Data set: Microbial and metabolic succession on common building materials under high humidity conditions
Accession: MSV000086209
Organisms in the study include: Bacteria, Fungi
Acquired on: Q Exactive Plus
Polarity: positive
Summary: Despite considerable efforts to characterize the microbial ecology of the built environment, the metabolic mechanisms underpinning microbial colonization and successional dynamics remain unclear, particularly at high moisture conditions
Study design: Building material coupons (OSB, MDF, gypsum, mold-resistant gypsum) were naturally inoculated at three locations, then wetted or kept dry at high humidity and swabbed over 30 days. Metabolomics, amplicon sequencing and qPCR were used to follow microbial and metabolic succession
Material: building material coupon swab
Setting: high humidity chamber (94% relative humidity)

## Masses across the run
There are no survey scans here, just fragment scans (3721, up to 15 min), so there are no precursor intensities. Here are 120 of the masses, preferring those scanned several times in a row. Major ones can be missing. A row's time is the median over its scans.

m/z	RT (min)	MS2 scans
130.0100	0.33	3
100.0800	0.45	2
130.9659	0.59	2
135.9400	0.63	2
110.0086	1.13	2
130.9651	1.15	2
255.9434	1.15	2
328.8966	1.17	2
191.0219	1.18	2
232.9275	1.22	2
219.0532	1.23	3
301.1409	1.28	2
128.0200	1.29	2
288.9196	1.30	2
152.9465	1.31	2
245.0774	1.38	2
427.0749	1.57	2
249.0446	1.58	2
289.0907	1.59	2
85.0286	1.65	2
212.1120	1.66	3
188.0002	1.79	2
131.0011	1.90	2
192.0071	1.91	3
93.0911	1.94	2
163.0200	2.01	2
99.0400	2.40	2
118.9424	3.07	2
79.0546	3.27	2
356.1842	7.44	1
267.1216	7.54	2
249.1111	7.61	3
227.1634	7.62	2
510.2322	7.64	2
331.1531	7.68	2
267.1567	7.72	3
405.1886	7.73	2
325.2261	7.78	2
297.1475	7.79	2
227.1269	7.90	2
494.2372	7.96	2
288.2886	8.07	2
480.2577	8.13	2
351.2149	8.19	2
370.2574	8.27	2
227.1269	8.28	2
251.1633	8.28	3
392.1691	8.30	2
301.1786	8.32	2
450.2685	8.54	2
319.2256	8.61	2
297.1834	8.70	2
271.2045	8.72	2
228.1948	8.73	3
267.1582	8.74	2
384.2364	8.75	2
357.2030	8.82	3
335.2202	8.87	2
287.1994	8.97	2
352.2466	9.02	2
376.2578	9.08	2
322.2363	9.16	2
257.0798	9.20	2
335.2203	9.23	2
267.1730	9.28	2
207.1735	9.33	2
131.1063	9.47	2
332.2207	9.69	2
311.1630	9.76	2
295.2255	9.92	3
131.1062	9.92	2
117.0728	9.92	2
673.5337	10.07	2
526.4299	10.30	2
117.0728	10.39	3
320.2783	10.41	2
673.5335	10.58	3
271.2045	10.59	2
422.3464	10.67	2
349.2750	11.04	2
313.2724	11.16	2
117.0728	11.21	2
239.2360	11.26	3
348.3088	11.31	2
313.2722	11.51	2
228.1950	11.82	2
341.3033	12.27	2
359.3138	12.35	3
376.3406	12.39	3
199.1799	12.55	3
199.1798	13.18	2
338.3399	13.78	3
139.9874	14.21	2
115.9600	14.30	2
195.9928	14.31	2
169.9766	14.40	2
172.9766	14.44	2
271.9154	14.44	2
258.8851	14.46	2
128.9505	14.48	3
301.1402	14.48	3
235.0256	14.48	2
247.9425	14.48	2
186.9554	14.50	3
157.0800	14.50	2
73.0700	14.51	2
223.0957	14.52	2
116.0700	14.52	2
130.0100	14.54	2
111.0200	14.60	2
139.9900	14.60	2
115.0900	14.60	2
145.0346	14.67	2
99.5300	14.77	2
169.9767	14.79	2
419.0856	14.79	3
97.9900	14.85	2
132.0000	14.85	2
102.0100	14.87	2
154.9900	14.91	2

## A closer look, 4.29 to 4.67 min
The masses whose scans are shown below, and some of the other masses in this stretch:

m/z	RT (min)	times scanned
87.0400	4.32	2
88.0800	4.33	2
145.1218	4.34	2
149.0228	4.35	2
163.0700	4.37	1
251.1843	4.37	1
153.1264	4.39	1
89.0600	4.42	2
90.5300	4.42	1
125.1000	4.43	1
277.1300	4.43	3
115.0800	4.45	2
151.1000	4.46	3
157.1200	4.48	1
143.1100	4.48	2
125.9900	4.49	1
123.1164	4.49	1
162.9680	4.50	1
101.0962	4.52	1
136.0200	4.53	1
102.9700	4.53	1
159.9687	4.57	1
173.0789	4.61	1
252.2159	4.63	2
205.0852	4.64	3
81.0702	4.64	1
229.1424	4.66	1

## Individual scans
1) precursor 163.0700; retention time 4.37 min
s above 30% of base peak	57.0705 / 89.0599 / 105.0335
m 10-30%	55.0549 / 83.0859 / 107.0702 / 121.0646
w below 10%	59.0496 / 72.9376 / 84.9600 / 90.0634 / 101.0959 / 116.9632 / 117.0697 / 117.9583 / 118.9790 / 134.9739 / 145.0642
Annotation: Low-mass fragments fit 107.0702 C4H11O3+, 89.0599 C4H9O2+. Commonly read as 89.0599 (polyethylene glycol unit), though other structures fit.

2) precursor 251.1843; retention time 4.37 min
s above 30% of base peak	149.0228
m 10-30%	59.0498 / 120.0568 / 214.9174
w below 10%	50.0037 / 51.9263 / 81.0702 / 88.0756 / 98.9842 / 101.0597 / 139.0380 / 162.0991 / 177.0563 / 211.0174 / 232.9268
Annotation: Low-mass fragments fit 59.0498 C3H7O+.

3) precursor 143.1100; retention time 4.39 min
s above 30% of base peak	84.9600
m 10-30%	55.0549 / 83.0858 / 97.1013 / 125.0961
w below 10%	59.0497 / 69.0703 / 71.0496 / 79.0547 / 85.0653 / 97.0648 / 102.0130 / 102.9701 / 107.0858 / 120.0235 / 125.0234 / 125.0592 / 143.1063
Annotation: Not annotated.

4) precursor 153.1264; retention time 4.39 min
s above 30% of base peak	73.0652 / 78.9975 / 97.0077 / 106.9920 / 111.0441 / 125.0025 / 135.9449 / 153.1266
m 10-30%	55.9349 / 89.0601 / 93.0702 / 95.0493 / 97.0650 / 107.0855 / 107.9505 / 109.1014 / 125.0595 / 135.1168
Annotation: Mass differences fit H2O to 135.1168, C2H6O to 107.0855, C4H8 to 97.0650. Fragments: 107.0855 C8H11+, 73.0652 C4H9O+. Likely formula C10H16O ([M+H]+, ion C10H17O+). Some main peaks are unassigned, so the spectrum may be mixed.

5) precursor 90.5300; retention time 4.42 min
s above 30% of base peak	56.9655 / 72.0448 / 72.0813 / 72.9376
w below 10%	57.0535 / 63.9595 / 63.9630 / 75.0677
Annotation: Unknown.

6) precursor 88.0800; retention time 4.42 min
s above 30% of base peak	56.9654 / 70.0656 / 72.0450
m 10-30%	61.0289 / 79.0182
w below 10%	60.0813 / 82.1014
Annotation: No confident match or formula.

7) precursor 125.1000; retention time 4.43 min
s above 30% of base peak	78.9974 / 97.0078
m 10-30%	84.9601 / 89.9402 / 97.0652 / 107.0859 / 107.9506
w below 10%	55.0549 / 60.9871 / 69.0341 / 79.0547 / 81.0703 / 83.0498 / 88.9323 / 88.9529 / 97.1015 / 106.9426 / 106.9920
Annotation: No confident match or formula.

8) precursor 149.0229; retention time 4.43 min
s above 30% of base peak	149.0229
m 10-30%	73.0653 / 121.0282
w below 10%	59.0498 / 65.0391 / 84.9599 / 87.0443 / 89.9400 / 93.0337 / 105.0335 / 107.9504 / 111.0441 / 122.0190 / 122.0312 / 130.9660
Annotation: Mass differences fit CO to 121.0282. Fragment formulas: 121.0282 C7H5O2+, 65.0391 C5H5+. Composition C8H5O3+; not identified further. May be an in-source fragment.

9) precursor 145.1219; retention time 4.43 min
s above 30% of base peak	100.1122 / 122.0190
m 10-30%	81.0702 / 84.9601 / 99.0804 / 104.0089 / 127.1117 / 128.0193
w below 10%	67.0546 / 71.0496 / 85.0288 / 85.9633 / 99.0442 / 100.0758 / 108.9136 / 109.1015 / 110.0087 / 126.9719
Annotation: Mass differences fit H2O to 127.1117, C2H6O to 99.0804. Assigned product ions: 127.1117 C8H15O+, 99.0804 C6H11O+, 81.0702 C6H9+. Likely formula C8H16O2 ([M+H]+, ion C8H17O2+). Some main peaks are unassigned, so the spectrum may be mixed.

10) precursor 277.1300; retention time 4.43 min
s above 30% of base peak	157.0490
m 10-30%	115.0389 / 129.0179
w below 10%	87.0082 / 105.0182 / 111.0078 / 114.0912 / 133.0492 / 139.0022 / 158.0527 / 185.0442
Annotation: Low-mass fragments fit 115.0389 C5H7O3+, 114.0912 C6H12NO+.

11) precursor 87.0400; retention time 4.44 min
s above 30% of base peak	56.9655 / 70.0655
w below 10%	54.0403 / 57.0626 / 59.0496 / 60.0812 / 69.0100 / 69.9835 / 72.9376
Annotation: No confident match or formula.

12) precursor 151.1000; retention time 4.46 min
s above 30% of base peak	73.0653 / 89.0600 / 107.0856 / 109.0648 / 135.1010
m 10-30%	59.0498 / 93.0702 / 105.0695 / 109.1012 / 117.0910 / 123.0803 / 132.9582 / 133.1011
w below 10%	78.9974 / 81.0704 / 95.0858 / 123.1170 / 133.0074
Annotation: Low-mass fragments fit 109.1012 C8H13+, 109.0648 C7H9O+, 107.0856 C8H11+, 105.0695 C8H9+, 93.0702 C7H9+.

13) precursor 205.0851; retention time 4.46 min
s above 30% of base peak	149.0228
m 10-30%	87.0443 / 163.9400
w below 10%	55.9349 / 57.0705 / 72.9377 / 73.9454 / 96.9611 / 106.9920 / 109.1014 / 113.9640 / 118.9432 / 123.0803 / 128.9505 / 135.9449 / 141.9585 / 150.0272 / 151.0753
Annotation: Mass differences fit C4H8 to 149.0228. Assigned ions: 149.0228 C8H5O3+, 87.0443 C4H7O2+, 57.0705 C4H9+. [M+H-H2O]+ of C12H14O4; best candidate, uncertain: Monobutyl phthalate, CCCCOC(=O)c1ccccc1C(=O)O. Estimated probability 0.64.
Candidates for C12H14O4 [M+H-H2O]+, with the chance of each:
0.64 Monobutyl phthalate, CCCCOC(=O)c1ccccc1C(=O)O
0.36 none of these

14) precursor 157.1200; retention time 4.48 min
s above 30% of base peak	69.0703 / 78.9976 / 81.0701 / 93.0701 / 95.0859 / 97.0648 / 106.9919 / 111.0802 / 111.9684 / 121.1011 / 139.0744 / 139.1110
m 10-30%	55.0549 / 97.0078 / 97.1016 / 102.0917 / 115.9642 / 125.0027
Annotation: Mass differences fit H2O to 139.1110. Assigned product ions: 139.1110 C9H15O+, 121.1011 C9H13+, 111.0802 C7H11O+, 97.0648 C6H9O+, 93.0701 C7H9+, 69.0703 C5H9+. Composition C9H17O2+; not identified further. Estimated probability 0.92.

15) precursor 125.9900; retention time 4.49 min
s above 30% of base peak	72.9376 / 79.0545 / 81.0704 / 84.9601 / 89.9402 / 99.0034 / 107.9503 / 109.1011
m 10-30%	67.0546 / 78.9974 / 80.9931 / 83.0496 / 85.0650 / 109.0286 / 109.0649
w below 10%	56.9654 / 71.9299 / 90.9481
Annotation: Not annotated.

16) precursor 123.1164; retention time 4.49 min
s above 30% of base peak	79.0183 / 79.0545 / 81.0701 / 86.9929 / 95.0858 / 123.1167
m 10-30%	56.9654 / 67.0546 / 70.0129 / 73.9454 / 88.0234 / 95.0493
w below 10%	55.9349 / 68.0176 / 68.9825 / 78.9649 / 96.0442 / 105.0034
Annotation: Mass differences fit C2H4 to 95.0858, C3H6 to 81.0701, C4H8 to 67.0546. Composition C9H15+; not identified further. This scan alone may not settle the call. Estimated probability 0.97.

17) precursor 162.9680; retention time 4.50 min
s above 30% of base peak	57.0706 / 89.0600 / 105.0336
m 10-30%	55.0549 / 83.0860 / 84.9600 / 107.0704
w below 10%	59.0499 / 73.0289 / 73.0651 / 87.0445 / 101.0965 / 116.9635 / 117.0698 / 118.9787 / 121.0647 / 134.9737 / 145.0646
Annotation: Not annotated.

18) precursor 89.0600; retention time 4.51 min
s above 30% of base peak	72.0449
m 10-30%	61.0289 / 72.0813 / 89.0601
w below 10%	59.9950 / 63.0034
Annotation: Mass differences fit C2H4 to 61.0289. Low-mass fragments fit 61.0289 C2H5O2+.

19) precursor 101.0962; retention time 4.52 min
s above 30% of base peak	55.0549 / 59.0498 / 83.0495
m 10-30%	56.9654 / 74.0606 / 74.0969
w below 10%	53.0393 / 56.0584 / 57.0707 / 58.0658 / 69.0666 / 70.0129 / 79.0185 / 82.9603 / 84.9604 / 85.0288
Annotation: Mass differences fit C3H6 to 59.0498, C2H6O to 55.0549. Likely formula C6H12O ([M+H]+, ion C6H13O+). This scan alone may not settle the call. Estimated probability 0.90.
Candidates for C6H12O [M+H]+, with the chance of each:
0.24 3-Hexen-1-ol, CCC=CCCO
0.06 1-hexen-3-ol, C=CC(O)CCC
0.06 Methyl isobutyl ketone, CC(=O)CC(C)C
0.05 3-Methyl-1-penten-3-ol, C=CC(C)(O)CC
0.59 none of these

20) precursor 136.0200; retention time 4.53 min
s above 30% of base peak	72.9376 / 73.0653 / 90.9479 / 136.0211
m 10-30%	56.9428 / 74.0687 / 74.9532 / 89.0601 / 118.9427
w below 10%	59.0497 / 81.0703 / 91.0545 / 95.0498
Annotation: Unknown.

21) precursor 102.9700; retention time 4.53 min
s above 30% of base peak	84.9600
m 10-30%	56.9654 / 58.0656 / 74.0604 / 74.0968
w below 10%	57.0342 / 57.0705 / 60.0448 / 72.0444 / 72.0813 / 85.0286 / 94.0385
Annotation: Likely inorganic or metal-containing ion. This scan alone may not settle the call. Estimated probability 0.78.

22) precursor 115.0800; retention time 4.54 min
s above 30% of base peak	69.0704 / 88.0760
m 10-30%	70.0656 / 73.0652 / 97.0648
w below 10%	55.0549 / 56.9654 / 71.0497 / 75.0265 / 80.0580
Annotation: No annotation.

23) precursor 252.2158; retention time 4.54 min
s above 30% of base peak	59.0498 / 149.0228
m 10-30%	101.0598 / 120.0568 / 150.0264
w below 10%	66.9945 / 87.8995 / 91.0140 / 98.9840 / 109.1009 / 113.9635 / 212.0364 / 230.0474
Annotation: No annotation.

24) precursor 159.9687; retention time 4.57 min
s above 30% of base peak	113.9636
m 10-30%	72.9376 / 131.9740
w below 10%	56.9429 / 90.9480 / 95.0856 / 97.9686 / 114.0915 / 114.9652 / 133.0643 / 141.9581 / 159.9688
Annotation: Likely inorganic or metal-containing ion. Estimated probability 0.80.

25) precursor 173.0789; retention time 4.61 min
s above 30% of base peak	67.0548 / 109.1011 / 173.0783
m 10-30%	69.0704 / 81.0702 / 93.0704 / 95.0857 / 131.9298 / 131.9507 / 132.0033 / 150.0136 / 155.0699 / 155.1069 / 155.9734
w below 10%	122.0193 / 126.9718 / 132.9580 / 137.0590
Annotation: Mass differences fit 2 H2O to 137.0590. Tentative composition C6H14NaO4+. This spectrum alone may not be enough to confirm it.

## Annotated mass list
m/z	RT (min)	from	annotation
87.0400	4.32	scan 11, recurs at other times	not assigned (perhaps background, or a peak's tail)
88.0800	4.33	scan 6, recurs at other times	not assigned (perhaps background, or a peak's tail)
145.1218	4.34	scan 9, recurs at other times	probably C8H16O2 [M+H]+ (the spectrum may be mixed) (perhaps background, or a peak's tail)
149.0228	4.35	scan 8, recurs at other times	probably C8H5O3+ (perhaps background, or a peak's tail)
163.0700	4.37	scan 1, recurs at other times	not assigned (perhaps background, or a peak's tail)
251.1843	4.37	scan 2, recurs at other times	not assigned (perhaps background, or a peak's tail)
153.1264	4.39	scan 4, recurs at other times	probably C10H16O [M+H]+ (the spectrum may be mixed) (perhaps background, or a peak's tail)
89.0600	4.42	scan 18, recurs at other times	not assigned (perhaps background, or a peak's tail)
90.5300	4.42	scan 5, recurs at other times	not assigned (perhaps background, or a peak's tail)
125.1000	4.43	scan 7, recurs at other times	not assigned (perhaps background, or a peak's tail)
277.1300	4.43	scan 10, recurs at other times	not assigned (perhaps background, or a peak's tail)
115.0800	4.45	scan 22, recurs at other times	not assigned (perhaps background, or a peak's tail)
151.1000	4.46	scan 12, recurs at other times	not assigned (perhaps background, or a peak's tail)
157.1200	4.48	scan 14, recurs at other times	C9H17O2+ (perhaps background, or a peak's tail)
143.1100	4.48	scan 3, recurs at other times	not assigned (perhaps background, or a peak's tail)
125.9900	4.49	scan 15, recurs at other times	not assigned (perhaps background, or a peak's tail)
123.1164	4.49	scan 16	probably C9H15+
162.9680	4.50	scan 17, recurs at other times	not assigned (perhaps background, or a peak's tail)
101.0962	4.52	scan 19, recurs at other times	probably C6H12O [M+H]+ (perhaps background, or a peak's tail)
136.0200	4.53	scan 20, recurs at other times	not assigned (perhaps background, or a peak's tail)
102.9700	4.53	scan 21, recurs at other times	probably an inorganic or metal-containing ion (perhaps background, or a peak's tail)
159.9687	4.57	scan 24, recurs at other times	probably an inorganic or metal-containing ion (perhaps background, or a peak's tail)
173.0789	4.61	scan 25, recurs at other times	tentatively C6H14NaO4+ (perhaps background, or a peak's tail)
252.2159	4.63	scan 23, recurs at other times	not assigned (perhaps background, or a peak's tail)
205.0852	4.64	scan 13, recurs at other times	tentatively Monobutyl phthalate, C12H14O4 [M+H-H2O]+, usually a lab contaminant (perhaps background, or a peak's tail)
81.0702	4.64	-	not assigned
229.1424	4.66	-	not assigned